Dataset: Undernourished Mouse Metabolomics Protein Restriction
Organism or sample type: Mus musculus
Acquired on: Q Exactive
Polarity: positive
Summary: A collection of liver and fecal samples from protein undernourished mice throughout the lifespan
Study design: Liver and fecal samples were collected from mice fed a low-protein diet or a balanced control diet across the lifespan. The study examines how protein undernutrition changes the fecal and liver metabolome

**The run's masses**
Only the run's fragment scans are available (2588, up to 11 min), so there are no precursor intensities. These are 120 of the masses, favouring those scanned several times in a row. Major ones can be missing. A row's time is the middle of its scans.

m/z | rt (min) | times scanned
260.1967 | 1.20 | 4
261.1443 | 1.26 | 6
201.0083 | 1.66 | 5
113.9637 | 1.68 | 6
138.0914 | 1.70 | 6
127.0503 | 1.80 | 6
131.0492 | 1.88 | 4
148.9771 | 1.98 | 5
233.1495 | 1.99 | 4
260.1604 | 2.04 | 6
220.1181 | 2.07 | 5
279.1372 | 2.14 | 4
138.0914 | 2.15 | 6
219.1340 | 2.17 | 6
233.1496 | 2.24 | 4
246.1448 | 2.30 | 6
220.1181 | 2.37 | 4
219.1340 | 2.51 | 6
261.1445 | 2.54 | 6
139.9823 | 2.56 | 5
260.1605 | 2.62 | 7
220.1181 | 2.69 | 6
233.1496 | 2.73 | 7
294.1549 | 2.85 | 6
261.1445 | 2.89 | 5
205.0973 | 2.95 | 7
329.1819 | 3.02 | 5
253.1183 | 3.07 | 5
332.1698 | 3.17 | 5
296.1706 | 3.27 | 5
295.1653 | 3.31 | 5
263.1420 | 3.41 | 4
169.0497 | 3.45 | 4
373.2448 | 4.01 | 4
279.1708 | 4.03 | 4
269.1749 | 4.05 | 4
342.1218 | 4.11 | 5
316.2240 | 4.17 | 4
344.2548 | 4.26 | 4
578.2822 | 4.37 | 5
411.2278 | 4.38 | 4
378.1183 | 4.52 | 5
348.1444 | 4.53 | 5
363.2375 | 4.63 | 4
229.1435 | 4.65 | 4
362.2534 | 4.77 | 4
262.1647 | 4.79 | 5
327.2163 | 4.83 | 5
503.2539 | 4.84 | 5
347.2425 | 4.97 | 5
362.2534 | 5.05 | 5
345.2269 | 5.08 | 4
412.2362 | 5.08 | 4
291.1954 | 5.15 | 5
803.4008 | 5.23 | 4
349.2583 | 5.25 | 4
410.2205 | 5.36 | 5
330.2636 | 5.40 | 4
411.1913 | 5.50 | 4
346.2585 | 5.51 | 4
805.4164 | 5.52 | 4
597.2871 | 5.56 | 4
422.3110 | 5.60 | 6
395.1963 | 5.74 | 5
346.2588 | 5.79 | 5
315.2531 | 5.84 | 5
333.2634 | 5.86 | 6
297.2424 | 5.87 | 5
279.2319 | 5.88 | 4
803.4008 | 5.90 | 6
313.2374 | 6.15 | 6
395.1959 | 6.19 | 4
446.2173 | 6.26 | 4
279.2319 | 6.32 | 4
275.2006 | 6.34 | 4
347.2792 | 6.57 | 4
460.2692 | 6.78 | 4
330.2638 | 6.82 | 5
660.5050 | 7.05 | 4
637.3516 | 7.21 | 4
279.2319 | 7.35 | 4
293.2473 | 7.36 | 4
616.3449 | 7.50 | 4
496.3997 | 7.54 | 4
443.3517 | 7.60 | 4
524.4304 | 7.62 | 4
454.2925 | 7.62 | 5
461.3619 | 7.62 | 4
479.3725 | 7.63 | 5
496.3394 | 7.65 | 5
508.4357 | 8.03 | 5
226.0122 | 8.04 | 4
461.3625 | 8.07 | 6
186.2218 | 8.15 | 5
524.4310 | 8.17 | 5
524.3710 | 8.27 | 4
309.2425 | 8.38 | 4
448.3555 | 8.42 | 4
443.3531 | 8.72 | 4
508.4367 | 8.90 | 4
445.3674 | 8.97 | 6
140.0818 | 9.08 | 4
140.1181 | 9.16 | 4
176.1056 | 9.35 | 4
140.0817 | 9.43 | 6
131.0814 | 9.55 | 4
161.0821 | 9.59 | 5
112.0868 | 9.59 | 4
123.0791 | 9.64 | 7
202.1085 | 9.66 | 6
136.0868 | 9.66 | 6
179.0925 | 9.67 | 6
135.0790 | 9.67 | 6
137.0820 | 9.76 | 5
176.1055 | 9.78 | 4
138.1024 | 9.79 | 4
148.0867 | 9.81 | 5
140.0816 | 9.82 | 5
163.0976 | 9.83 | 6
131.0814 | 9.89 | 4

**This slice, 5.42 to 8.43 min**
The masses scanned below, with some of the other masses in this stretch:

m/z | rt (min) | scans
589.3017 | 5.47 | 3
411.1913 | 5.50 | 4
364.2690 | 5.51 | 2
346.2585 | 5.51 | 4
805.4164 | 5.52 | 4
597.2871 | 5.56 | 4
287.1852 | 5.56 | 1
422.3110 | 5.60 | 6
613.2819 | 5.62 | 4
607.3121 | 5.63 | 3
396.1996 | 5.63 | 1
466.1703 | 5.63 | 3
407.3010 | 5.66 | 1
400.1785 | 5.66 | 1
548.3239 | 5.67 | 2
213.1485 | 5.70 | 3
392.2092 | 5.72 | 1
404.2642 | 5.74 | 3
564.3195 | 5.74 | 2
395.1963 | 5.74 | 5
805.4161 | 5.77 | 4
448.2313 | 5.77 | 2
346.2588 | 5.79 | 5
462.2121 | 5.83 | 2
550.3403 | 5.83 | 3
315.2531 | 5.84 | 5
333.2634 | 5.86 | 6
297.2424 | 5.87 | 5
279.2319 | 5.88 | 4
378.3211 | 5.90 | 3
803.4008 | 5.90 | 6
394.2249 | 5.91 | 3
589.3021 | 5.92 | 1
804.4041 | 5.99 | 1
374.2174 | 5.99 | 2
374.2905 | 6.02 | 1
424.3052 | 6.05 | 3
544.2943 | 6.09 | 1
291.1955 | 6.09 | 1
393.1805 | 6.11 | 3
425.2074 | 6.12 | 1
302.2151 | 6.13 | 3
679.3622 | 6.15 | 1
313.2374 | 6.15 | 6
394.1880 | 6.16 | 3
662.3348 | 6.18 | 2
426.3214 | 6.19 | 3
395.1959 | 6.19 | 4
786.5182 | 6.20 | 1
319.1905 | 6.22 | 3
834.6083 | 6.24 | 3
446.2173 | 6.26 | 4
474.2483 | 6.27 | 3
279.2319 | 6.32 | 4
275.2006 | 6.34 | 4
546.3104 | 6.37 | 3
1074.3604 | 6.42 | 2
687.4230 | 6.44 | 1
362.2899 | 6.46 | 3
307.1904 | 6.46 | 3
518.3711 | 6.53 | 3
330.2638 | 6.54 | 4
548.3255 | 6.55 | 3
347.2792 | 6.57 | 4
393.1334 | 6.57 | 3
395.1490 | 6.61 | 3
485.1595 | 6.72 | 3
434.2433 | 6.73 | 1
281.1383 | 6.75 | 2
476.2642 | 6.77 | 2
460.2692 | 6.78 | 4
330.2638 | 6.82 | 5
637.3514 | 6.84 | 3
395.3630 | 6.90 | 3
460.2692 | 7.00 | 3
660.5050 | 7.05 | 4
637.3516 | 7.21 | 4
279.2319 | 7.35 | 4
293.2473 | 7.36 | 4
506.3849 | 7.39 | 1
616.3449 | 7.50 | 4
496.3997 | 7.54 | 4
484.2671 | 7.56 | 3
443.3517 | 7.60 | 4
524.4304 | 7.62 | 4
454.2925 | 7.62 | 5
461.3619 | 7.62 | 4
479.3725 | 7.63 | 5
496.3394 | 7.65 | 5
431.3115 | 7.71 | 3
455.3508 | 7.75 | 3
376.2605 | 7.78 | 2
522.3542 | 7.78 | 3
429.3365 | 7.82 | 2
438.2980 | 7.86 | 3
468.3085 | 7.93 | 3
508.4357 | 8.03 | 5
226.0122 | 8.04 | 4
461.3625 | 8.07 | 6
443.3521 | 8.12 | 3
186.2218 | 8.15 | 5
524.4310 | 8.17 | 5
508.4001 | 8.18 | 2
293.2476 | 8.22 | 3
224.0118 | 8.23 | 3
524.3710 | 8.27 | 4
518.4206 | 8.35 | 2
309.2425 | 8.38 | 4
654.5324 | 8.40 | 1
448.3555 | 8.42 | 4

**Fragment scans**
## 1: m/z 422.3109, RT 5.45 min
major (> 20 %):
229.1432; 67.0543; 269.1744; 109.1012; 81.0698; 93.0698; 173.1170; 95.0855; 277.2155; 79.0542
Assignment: Probably MG 18:1;O3, C21H40O7, as [M+NH4]+.
Fragment ions: 277.2155 = C18H29O2+; 229.1432 = C12H21O4+; 173.1170 = C9H17O3+; 109.1012 = C8H13+; 95.0855 = C7H11+; 93.0698 = C7H9+; 81.0698 = C6H9+; 79.0542 = C6H7+; 67.0543 = C5H7+

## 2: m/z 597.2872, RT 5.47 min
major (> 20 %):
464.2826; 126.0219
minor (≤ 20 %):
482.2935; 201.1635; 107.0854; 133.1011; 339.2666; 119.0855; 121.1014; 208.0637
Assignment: The ion is C26H49N2O9S2+.

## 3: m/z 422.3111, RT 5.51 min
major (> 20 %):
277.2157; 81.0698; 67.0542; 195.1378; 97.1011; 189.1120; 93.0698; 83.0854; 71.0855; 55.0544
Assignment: Probably MG 18:1;O3, C21H40O7, as [M+NH4]+.
Fragment ions: 277.2157 = C18H29O2+; 195.1378 = C12H19O2+; 189.1120 = C9H17O4+; 97.1011 = C7H13+; 93.0698 = C7H9+; 83.0854 = C6H11+; 81.0698 = C6H9+; 71.0855 = C5H11+; 67.0542 = C5H7+; 55.0544 = C4H7+

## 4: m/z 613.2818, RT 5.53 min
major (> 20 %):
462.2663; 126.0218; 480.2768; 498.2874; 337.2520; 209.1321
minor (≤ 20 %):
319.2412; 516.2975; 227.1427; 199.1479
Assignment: The ion is C26H49N2O10S2+. Class: Steroids and steroid derivatives.
Fragment ions: 516.2975 = C26H46NO7S+ (loss of H3NO3S); 227.1427 = C16H19O+; 199.1479 = C15H19+; 126.0218 = C2H8NO3S+

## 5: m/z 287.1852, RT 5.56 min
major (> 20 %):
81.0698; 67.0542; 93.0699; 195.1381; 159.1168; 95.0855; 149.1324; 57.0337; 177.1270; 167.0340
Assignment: The ion is C15H27O5+.
Fragment ions: 195.1381 = C12H19O2+ (loss of C3H8O3); 177.1270 = C12H17O+; 159.1168 = C12H15+; 149.1324 = C11H17+; 95.0855 = C7H11+; 93.0699 = C7H9+; 81.0698 = C6H9+; 67.0542 = C5H7+; 57.0337 = C3H5O+

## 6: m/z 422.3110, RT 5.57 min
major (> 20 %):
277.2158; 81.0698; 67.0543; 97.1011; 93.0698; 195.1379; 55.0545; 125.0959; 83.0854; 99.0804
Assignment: Probably MG 18:1;O3, C21H40O7, as [M+NH4]+.
Fragment ions: 277.2158 = C18H29O2+; 195.1379 = C12H19O2+; 125.0959 = C8H13O+; 99.0804 = C6H11O+; 97.1011 = C7H13+; 93.0698 = C7H9+; 83.0854 = C6H11+; 81.0698 = C6H9+; 67.0543 = C5H7+; 55.0545 = C4H7+

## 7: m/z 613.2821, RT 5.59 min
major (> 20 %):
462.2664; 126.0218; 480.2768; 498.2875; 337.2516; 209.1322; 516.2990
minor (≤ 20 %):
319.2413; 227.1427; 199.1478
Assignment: The ion is C26H49N2O10S2+. Class: Steroids and steroid derivatives.
Fragment ions: 516.2990 = C26H46NO7S+ (loss of H3NO3S); 227.1427 = C16H19O+; 199.1478 = C15H19+; 126.0218 = C2H8NO3S+

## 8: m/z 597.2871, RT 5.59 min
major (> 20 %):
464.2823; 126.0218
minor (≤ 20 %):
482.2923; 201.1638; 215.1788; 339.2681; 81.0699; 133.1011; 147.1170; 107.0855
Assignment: The ion is C26H49N2O9S2+.

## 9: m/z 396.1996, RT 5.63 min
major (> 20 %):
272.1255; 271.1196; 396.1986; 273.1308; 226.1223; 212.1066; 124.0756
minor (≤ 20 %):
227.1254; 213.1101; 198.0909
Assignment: Tentative composition C23H27N2O4+. What was isolated is the M+1 isotope of that ion.

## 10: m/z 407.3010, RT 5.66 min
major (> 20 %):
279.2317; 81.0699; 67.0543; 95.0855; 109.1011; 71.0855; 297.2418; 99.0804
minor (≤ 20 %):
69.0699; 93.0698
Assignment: Ion C21H43O7+, likely [M+H]+ of C21H42O7; structure open.
Fragment ions: 297.2418 = C18H33O3+; 279.2317 = C18H31O2+; 109.1011 = C8H13+; 99.0804 = C6H11O+; 95.0855 = C7H11+; 93.0698 = C7H9+; 81.0699 = C6H9+; 71.0855 = C5H11+; 69.0699 = C5H9+; 67.0543 = C5H7+

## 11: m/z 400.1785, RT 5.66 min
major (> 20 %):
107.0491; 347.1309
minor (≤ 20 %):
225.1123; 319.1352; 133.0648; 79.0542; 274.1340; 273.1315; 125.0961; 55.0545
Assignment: Candidate ion formulas, none certain: C19H30NO6S+ 0.85. Top candidate: [M+H]+ of C19H29NO6S. Assuming C19H30NO6S+: fragment formulas: 347.1309 C19H23O4S+, 319.1352 C18H23O3S+, 273.1315 C17H21OS+, 225.1123 C12H17O4+, 133.0648 C9H9O+, 125.0961 C8H13O+, 107.0491 C7H7O+, 79.0542 C6H7+. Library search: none.

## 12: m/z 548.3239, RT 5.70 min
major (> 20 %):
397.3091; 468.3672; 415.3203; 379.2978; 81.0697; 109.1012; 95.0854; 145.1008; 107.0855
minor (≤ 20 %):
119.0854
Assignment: The ion is C27H50NO8S+. Class: Steroids and steroid derivatives. This scan alone may not settle the call.
Fragment ions: 468.3672 = C27H50NO5+ (loss of SO3); 145.1008 = C11H13+; 119.0854 = C9H11+; 109.1012 = C8H13+; 107.0855 = C8H11+; 95.0854 = C7H11+; 81.0697 = C6H9+

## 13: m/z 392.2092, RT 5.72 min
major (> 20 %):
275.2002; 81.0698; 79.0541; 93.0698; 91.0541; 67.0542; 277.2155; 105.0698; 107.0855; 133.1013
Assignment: Ion C18H34NO6S+, likely [M+NH4]+ of C18H30O6S; structure open.
Fragment ions: 133.1013 = C10H13+; 107.0855 = C8H11+; 105.0698 = C8H9+; 93.0698 = C7H9+; 91.0541 = C7H7+; 81.0698 = C6H9+; 79.0541 = C6H7+; 67.0542 = C5H7+

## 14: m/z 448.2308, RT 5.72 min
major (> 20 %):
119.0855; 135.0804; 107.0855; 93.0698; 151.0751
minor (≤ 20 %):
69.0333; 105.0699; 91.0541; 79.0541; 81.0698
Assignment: Tentative composition C24H34NO7+. This scan alone may not settle the call.
Fragment ions: 151.0751 = C9H11O2+; 135.0804 = C9H11O+; 119.0855 = C9H11+; 107.0855 = C8H11+; 105.0699 = C8H9+; 93.0698 = C7H9+; 91.0541 = C7H7+; 81.0698 = C6H9+; 79.0541 = C6H7+; 69.0333 = C4H5O+

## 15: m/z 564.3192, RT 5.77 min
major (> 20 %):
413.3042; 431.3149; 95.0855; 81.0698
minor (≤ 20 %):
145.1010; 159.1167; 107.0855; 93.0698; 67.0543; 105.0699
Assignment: Ion C27H50NO9S+, likely [M+NH4]+ of C27H46O9S; structure open. Class: Steroids and steroid derivatives.
Fragment ions: 159.1167 = C12H15+; 145.1010 = C11H13+; 107.0855 = C8H11+; 105.0699 = C8H9+; 95.0855 = C7H11+; 93.0698 = C7H9+; 81.0698 = C6H9+; 67.0543 = C5H7+

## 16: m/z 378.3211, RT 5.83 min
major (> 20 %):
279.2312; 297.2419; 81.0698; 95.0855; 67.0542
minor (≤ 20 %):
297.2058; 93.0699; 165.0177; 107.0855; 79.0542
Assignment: Ion C20H44NO5+, likely [M+NH4]+ of C20H40O5; structure open.
Fragment ions: 297.2419 = C18H33O3+; 279.2312 = C18H31O2+; 107.0855 = C8H11+; 95.0855 = C7H11+; 93.0699 = C7H9+; 81.0698 = C6H9+; 79.0542 = C6H7+; 67.0542 = C5H7+

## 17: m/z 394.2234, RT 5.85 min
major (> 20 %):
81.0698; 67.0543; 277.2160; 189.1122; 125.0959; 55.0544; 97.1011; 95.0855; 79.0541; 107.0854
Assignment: Small ions: 125.0959 C8H13O+, 107.0854 C8H11+, 97.1011 C7H13+, 95.0855 C7H11+, 81.0698 C6H9+, 79.0541 C6H7+, 67.0543 C5H7+, 55.0544 C4H7+. Candidate ion formulas, none certain: C21H32NO6+ 0.44. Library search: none.

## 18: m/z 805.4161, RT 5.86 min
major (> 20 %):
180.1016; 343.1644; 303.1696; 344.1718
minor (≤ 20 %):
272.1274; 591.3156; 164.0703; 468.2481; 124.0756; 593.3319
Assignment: Small ions: 124.0756 C7H10NO+. Formula: undetermined. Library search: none.

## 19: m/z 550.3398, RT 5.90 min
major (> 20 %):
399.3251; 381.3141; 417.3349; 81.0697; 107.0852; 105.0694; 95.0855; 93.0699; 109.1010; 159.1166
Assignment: The ion is C27H52NO8S+. Class: Steroids and steroid derivatives.
Fragment ions: 159.1166 = C12H15+; 109.1010 = C8H13+; 107.0852 = C8H11+; 105.0694 = C8H9+; 95.0855 = C7H11+; 93.0699 = C7H9+; 81.0697 = C6H9+

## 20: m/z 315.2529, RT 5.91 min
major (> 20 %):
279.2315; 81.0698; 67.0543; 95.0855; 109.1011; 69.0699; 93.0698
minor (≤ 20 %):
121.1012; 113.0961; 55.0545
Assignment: Ion C18H35O4+, likely [M+H]+ of C18H34O4; structure open.
Fragment ions: 279.2315 = C18H31O2+ (loss of 2 H2O); 121.1012 = C9H13+; 113.0961 = C7H13O+; 109.1011 = C8H13+; 95.0855 = C7H11+; 93.0698 = C7H9+; 81.0698 = C6H9+; 69.0699 = C5H9+; 67.0543 = C5H7+; 55.0545 = C4H7+

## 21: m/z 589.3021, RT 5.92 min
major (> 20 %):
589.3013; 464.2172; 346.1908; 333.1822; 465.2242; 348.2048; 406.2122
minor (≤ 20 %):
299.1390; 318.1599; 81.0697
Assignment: Ion C33H41N4O6+, likely [M+H]+ of C33H40N4O6; structure open.
Fragment ions: 589.3013 = precursor; 465.2242 = C26H31N3O5+•; 464.2172 = C26H30N3O5+; 406.2122 = C24H28N3O3+; 348.2048 = C19H28N2O4+•; 346.1908 = C22H24N3O+; 333.1822 = C21H23N3O+•; 318.1599 = C20H20N3O+; 299.1390 = C17H19N2O3+; 81.0697 = C6H9+
Ranked candidates for C33H40N4O6 [M+H]+: CC=C1C(=CC2=NC(=Cc3[nH]c(CC4NC(=O)C(CC)=C4C)c(C)c3CCC(=O)O)C(CCC(=O)O)=C2C)NC(=O)C1C (in silico), p=0.10; not listed, p=0.90

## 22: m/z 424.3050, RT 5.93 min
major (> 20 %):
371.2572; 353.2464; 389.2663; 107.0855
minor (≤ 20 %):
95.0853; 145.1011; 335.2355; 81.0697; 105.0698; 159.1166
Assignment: [M+NH4]+ of C24H38O5; a weak lead is 3-Dehydrocholic acid, CC(CCC(=O)O)C1CCC2C3C(O)CC4CC(=O)CCC4(C)C3CC(O)C12C or something close to it. Class: Steroids and steroid derivatives.
Fragment ions: 371.2572 = C24H35O3+ (loss of 2 H2O + NH3); 353.2464 = C24H33O2+; 335.2355 = C24H31O+; 159.1166 = C12H15+; 145.1011 = C11H13+; 107.0855 = C8H11+; 105.0698 = C8H9+; 95.0853 = C7H11+; 81.0697 = C6H9+
Ranked candidates for C24H38O5 [M+NH4]+: 3-Dehydrocholic acid, CC(CCC(=O)O)C1CCC2C3C(O)CC4CC(=O)CCC4(C)C3CC(O)C12C, p=0.46; CC(CCC(=O)O)C1CCC2C3CCC4CC(O)CC(=O)C4(C)C3CC(O)C12C, p=0.05; CC(CCC(=O)O)C1CC(O)C2=C3CCC4CC(O)CCC4(C)C3CC(O)C21C, p=0.05; not listed, p=0.44

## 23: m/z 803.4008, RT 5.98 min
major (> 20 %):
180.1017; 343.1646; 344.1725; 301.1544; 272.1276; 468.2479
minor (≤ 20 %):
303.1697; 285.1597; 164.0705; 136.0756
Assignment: Small ions: 136.0756 C8H10NO+. Formula: undetermined. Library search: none.

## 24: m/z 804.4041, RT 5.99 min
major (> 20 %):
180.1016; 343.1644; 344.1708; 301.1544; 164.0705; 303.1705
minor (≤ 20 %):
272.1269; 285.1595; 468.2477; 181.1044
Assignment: Formula: undetermined. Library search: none.

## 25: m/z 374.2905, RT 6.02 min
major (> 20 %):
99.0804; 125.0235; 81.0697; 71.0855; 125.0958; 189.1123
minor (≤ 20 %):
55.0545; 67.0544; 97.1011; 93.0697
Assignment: Tentative composition C20H40NO5+.
Fragment ions: 189.1123 = C9H17O4+; 125.0958 = C8H13O+; 125.0235 = C6H5O3+; 99.0804 = C6H11O+; 97.1011 = C7H13+; 93.0697 = C7H9+; 81.0697 = C6H9+; 71.0855 = C5H11+; 67.0544 = C5H7+; 55.0545 = C4H7+

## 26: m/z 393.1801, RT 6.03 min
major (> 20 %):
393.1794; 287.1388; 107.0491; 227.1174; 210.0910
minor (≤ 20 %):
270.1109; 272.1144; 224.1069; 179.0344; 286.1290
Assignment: Tentative composition C23H25N2O4+. This scan alone may not settle the call.
Fragment ions: 393.1794 = precursor; 287.1388 = C16H19N2O3+; 272.1144 = C15H16N2O3+•; 227.1174 = C14H15N2O+; 224.1069 = C15H14NO+; 210.0910 = C14H12NO+; 179.0344 = C9H7O4+; 107.0491 = C7H7O+

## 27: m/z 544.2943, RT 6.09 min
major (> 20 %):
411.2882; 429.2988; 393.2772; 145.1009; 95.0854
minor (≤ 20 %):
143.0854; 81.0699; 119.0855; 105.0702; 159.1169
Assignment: Ion C27H46NO8S+, likely [M+NH4]+ of C27H42O8S; structure open. Class: Steroids and steroid derivatives.
Fragment ions: 159.1169 = C12H15+; 145.1009 = C11H13+; 143.0854 = C11H11+; 119.0855 = C9H11+; 105.0702 = C8H9+; 95.0854 = C7H11+; 81.0699 = C6H9+

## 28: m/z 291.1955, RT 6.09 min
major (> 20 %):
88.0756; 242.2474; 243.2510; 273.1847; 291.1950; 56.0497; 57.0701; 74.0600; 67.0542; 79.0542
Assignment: Tentative composition C18H27O3+.
Fragment ions: 291.1950 = precursor; 273.1847 = C18H25O2+ (loss of H2O); 79.0542 = C6H7+; 67.0542 = C5H7+; 57.0701 = C4H9+

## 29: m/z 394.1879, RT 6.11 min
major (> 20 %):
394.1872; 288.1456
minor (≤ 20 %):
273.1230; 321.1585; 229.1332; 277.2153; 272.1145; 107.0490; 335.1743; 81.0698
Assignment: Reads as metal adduct ion.

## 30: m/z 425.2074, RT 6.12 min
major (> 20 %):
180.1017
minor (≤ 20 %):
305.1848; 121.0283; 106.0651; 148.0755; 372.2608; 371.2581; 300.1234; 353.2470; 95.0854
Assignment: Tentative composition C24H29N2O5+.
Fragment ions: 305.1848 = C17H25N2O3+; 300.1234 = C17H18NO4+; 180.1017 = C10H14NO2+; 148.0755 = C9H10NO+; 121.0283 = C7H5O2+; 106.0651 = C7H8N+; 95.0854 = C7H11+

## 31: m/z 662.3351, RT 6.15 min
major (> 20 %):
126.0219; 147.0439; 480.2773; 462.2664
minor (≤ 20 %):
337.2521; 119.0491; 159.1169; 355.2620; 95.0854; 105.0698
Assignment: Ion C35H52NO9S+, likely [M+H]+ of C35H51NO9S; structure open. Class: Steroids and steroid derivatives.
Fragment ions: 480.2773 = C26H42NO5S+; 462.2664 = C26H40NO4S+; 355.2620 = C24H35O2+; 337.2521 = C24H33O+; 159.1169 = C12H15+; 147.0439 = C9H7O2+; 126.0219 = C2H8NO3S+; 119.0491 = C8H7O+; 105.0698 = C8H9+; 95.0854 = C7H11+

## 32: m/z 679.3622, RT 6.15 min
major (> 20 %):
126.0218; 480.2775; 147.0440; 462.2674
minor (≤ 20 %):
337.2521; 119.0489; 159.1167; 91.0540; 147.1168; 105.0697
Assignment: Appears at about the same time as scan 31, and together they fit one molecule, C35H51NO9S, as [M+H]+ there and [M+NH4]+ here. So this ion is probably C35H55N2O9S+.
Fragment ions: 480.2775 = C26H42NO5S+; 462.2674 = C26H40NO4S+; 159.1167 = C12H15+; 147.1168 = C11H15+; 147.0440 = C9H7O2+; 126.0218 = C2H8NO3S+; 119.0489 = C8H7O+; 105.0697 = C8H9+; 91.0540 = C7H7+
Ranked candidates for C35H51NO9S [M+NH4]+: CC(CCC(=O)NCCS(=O)(=O)O)C1CCC2C3C(O)C(O)C4CC(OC(=O)C=Cc5ccc(O)cc5)CCC4(C)C3CCC12C (in silico), p=0.11; not listed, p=0.89

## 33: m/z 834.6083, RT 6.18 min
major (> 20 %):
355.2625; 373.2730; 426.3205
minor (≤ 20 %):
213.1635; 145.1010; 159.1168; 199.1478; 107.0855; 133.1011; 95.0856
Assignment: [2M+NH4]+ of C24H40O5; best candidate, uncertain: cholic acid, CC(CCC(=O)O)C1CCC2C3C(O)CC4CC(O)CCC4(C)C3CC(O)C12C. Class: Steroids and steroid derivatives. Another ion of the same compound would help confirm this.
Fragment ions: 426.3205 = C24H44NO5+; 373.2730 = C24H37O3+; 355.2625 = C24H35O2+; 213.1635 = C16H21+; 199.1478 = C15H19+; 159.1168 = C12H15+; 145.1010 = C11H13+; 133.1011 = C10H13+; 107.0855 = C8H11+; 95.0856 = C7H11+

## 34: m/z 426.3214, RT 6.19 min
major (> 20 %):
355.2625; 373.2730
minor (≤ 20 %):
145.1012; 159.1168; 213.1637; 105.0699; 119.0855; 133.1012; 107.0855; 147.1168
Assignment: Comes out with scan 33, and together they fit one molecule, C24H40O5, as [2M+NH4]+ there and [M+NH4]+ here. Neutral formula C24H40O5 ([M+NH4]+); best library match cholic acid, SMILES CC(CCC(=O)O)C1CCC2C3C(O)CC4CC(O)CCC4(C)C3CC(O)C12C.
Fragment ions: 373.2730 = C24H37O3+ (loss of 2 H2O + NH3); 355.2625 = C24H35O2+; 213.1637 = C16H21+; 159.1168 = C12H15+; 147.1168 = C11H15+; 145.1012 = C11H13+; 133.1012 = C10H13+; 119.0855 = C9H11+; 107.0855 = C8H11+; 105.0699 = C8H9+

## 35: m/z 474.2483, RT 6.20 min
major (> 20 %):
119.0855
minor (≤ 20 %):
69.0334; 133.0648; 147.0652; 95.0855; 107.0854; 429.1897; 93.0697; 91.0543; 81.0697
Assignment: Tentative composition C26H36NO7+. This scan alone may not settle the call.
Fragment ions: 429.1897 = C24H29O7+ (loss of C2H7N); 147.0652 = C6H11O4+; 133.0648 = C9H9O+; 119.0855 = C9H11+; 107.0854 = C8H11+; 95.0855 = C7H11+; 93.0697 = C7H9+; 91.0543 = C7H7+; 81.0697 = C6H9+; 69.0334 = C4H5O+

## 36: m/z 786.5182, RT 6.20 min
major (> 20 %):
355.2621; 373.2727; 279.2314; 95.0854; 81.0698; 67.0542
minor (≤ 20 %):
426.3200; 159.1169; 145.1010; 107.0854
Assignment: Small ions: 159.1169 C12H15+, 145.1010 C11H13+, 107.0854 C8H11+, 95.0854 C7H11+, 81.0698 C6H9+, 67.0542 C5H7+. Formula: undetermined. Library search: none.

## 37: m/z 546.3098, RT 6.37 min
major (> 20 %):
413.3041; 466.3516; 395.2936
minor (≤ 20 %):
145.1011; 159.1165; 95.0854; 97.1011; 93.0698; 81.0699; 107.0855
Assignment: The ion is C27H48NO8S+.

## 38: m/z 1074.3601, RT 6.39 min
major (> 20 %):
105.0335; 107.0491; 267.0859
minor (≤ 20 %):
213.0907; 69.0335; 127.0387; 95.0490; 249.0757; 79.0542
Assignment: Small ions: 127.0387 C6H7O3+, 107.0491 C7H7O+, 95.0490 C6H7O+, 69.0335 C4H5O+. Formula: undetermined. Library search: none.

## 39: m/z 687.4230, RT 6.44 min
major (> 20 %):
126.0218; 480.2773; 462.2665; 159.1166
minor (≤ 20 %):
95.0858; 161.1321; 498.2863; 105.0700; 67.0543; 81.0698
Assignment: Small ions: 161.1321 C12H17+, 159.1166 C12H15+, 105.0700 C8H9+, 95.0858 C7H11+, 81.0698 C6H9+, 67.0543 C5H7+. Formula: undetermined. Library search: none.

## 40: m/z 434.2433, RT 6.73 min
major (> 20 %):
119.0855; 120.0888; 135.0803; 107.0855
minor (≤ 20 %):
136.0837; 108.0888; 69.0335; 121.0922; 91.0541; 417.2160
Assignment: Candidate ion formulas, none certain: C26H32N3O3+ 0.79. Top candidate: [M+H]+ of C26H31N3O3. Assuming C26H32N3O3+: peaks explained: 135.0803 C9H11O+, 119.0855 C9H11+, 107.0855 C8H11+, 91.0541 C7H7+, 69.0335 C4H5O+. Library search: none.

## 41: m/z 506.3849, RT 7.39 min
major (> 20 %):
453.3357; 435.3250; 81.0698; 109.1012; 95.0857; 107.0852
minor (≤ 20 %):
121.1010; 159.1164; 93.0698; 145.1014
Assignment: Ion C30H52NO5+, likely [M+NH4]+ of C30H48O5; structure open.
Fragment ions: 453.3357 = C30H45O3+ (loss of 2 H2O + NH3); 435.3250 = C30H43O2+; 159.1164 = C12H15+; 145.1014 = C11H13+; 121.1010 = C9H13+; 109.1012 = C8H13+; 107.0852 = C8H11+; 95.0857 = C7H11+; 93.0698 = C7H9+; 81.0698 = C6H9+

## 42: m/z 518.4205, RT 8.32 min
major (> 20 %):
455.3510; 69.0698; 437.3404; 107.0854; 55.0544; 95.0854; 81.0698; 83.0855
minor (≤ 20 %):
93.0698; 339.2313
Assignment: Tentative composition C32H56NO4+.
Fragment ions: 455.3510 = C30H47O3+; 437.3404 = C30H45O2+; 107.0854 = C8H11+; 95.0854 = C7H11+; 93.0698 = C7H9+; 83.0855 = C6H11+; 81.0698 = C6H9+; 69.0698 = C5H9+; 55.0544 = C4H7+

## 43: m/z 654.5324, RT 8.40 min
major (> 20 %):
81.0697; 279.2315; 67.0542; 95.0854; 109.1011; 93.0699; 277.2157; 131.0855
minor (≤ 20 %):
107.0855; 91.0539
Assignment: Tentative composition C38H72NO7+.
Fragment ions: 279.2315 = C18H31O2+; 277.2157 = C18H29O2+; 131.0855 = C10H11+; 109.1011 = C8H13+; 107.0855 = C8H11+; 95.0854 = C7H11+; 93.0699 = C7H9+; 91.0539 = C7H7+; 81.0697 = C6H9+; 67.0542 = C5H7+

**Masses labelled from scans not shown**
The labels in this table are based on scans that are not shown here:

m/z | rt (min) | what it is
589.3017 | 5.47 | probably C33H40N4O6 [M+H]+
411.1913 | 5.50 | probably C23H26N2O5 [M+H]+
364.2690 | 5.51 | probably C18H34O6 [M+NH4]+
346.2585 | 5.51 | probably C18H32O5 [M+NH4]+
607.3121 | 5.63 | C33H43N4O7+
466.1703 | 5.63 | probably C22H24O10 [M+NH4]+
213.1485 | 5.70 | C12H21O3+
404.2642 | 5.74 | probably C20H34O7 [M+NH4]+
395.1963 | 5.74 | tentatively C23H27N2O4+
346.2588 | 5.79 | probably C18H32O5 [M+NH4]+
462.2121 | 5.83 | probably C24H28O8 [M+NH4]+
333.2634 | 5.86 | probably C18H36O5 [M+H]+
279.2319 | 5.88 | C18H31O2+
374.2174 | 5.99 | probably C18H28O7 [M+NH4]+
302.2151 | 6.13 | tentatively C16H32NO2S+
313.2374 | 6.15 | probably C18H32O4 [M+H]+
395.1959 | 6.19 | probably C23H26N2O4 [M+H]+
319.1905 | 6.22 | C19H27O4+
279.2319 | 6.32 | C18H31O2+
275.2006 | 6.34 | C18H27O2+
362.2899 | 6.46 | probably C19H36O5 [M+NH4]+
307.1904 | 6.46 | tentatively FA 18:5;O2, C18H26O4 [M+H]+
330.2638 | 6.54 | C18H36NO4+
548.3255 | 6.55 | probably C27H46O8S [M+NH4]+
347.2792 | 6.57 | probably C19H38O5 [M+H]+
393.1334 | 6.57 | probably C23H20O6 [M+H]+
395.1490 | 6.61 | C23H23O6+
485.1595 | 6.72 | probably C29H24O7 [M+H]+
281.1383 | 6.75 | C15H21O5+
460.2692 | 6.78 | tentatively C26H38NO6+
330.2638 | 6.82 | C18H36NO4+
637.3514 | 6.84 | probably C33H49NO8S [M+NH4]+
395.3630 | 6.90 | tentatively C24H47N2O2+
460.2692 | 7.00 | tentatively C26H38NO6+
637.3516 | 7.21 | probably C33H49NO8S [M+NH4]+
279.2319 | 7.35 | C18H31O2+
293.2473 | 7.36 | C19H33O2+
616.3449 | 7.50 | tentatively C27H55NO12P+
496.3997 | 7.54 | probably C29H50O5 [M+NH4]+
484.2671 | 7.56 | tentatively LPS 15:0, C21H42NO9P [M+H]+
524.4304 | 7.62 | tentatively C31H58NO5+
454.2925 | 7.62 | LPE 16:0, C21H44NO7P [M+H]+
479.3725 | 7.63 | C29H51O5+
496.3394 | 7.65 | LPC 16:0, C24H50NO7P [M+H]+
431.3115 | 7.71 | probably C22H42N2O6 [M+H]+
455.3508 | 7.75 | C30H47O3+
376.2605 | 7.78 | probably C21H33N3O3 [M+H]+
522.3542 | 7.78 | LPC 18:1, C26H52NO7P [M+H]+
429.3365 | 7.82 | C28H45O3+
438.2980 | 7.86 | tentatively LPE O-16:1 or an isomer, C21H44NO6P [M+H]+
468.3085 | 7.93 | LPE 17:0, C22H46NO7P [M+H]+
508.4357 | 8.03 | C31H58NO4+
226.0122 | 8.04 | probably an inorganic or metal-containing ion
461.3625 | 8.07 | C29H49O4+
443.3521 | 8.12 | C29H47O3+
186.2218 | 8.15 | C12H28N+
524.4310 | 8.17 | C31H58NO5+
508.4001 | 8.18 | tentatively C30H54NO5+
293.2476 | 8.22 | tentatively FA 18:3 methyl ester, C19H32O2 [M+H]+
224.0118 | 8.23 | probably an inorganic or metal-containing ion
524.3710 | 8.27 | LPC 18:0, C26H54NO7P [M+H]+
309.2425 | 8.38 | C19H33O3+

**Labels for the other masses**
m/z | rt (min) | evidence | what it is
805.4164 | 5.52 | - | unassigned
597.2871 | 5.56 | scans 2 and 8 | probably C26H49N2O9S2+
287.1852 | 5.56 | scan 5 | C15H27O5+
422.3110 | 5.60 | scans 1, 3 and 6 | likely MG 18:1;O3, C21H40O7 [M+NH4]+
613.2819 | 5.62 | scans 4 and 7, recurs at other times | C26H49N2O10S2+ (perhaps background, or a peak's tail)
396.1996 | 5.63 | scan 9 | perhaps an isotope peak of C23H27N2O4+
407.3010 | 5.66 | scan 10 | probably C21H42O7 [M+H]+
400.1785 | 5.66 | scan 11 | unassigned
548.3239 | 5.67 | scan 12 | probably C27H50NO8S+
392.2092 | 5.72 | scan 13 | probably C18H30O6S [M+NH4]+
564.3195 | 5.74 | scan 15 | probably C27H46O9S [M+NH4]+
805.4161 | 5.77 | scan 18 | unassigned
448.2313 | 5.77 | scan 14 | tentatively C24H34NO7+
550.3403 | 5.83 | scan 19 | C27H52NO8S+
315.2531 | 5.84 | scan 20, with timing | probably [M+H-H2O]+ of the molecule that gives 333.2634 (C18H36O5)
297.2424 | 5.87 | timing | probably [M+H-2H2O]+ of the molecule that gives 333.2634 (C18H36O5)
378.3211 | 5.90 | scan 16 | probably C20H40O5 [M+NH4]+
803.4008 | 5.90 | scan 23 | unassigned
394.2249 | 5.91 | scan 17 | unassigned
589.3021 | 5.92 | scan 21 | probably C33H40N4O6 [M+H]+
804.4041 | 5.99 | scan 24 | unassigned
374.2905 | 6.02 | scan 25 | tentatively C20H40NO5+
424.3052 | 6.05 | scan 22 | tentatively 3-Dehydrocholic acid or an isomer, C24H38O5 [M+NH4]+
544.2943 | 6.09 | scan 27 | probably C27H42O8S [M+NH4]+
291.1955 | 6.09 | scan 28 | tentatively C18H27O3+
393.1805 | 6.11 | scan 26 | tentatively C23H25N2O4+
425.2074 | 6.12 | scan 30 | tentatively C24H29N2O5+
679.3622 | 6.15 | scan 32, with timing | probably [M+NH4]+ of the molecule that gives 662.3348 (C35H51NO9S)
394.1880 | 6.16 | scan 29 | probably a metal adduct ion
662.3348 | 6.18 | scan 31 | probably C35H51NO9S [M+H]+
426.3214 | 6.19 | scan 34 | putatively cholic acid, C24H40O5 [M+NH4]+
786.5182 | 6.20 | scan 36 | unassigned
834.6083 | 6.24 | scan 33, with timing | probably [2M+NH4]+ of the molecule that gives 426.3214 (putatively cholic acid)
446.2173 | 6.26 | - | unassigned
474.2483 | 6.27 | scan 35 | tentatively C26H36NO7+
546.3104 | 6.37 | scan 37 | probably C27H48NO8S+
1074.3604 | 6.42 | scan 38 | unassigned
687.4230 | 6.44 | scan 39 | unassigned
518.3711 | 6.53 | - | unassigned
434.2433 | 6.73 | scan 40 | unassigned
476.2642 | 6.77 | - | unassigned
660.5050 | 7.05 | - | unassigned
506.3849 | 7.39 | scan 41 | probably C30H48O5 [M+NH4]+
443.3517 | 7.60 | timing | probably [M+H-2H2O]+ of the molecule that gives 496.3997 (C29H50O5)
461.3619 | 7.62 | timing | probably [M+H-H2O]+ of the molecule that gives 496.3997 (C29H50O5)
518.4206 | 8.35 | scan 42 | tentatively C32H56NO4+
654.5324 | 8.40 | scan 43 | tentatively C38H72NO7+
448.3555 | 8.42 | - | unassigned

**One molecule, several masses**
- At 5.86 min, 3 masses probably come from one molecule, C18H36O5: 333.2634 [M+H]+, 315.2531 [M+H-H2O]+ and 297.2424 [M+H-2H2O]+.
- At 6.18 min, 2 masses probably come from one molecule, C35H51NO9S: 662.3348 [M+H]+ and 679.3622 [M+NH4]+.
- At 6.19 min, 2 masses probably come from one molecule, putatively cholic acid (C24H40O5): 426.3214 [M+NH4]+ and 834.6083 [2M+NH4]+.
- At 7.54 min, 3 masses probably come from one molecule, C29H50O5: 496.3997 [M+NH4]+, 461.3619 [M+H-H2O]+ and 443.3517 [M+H-2H2O]+.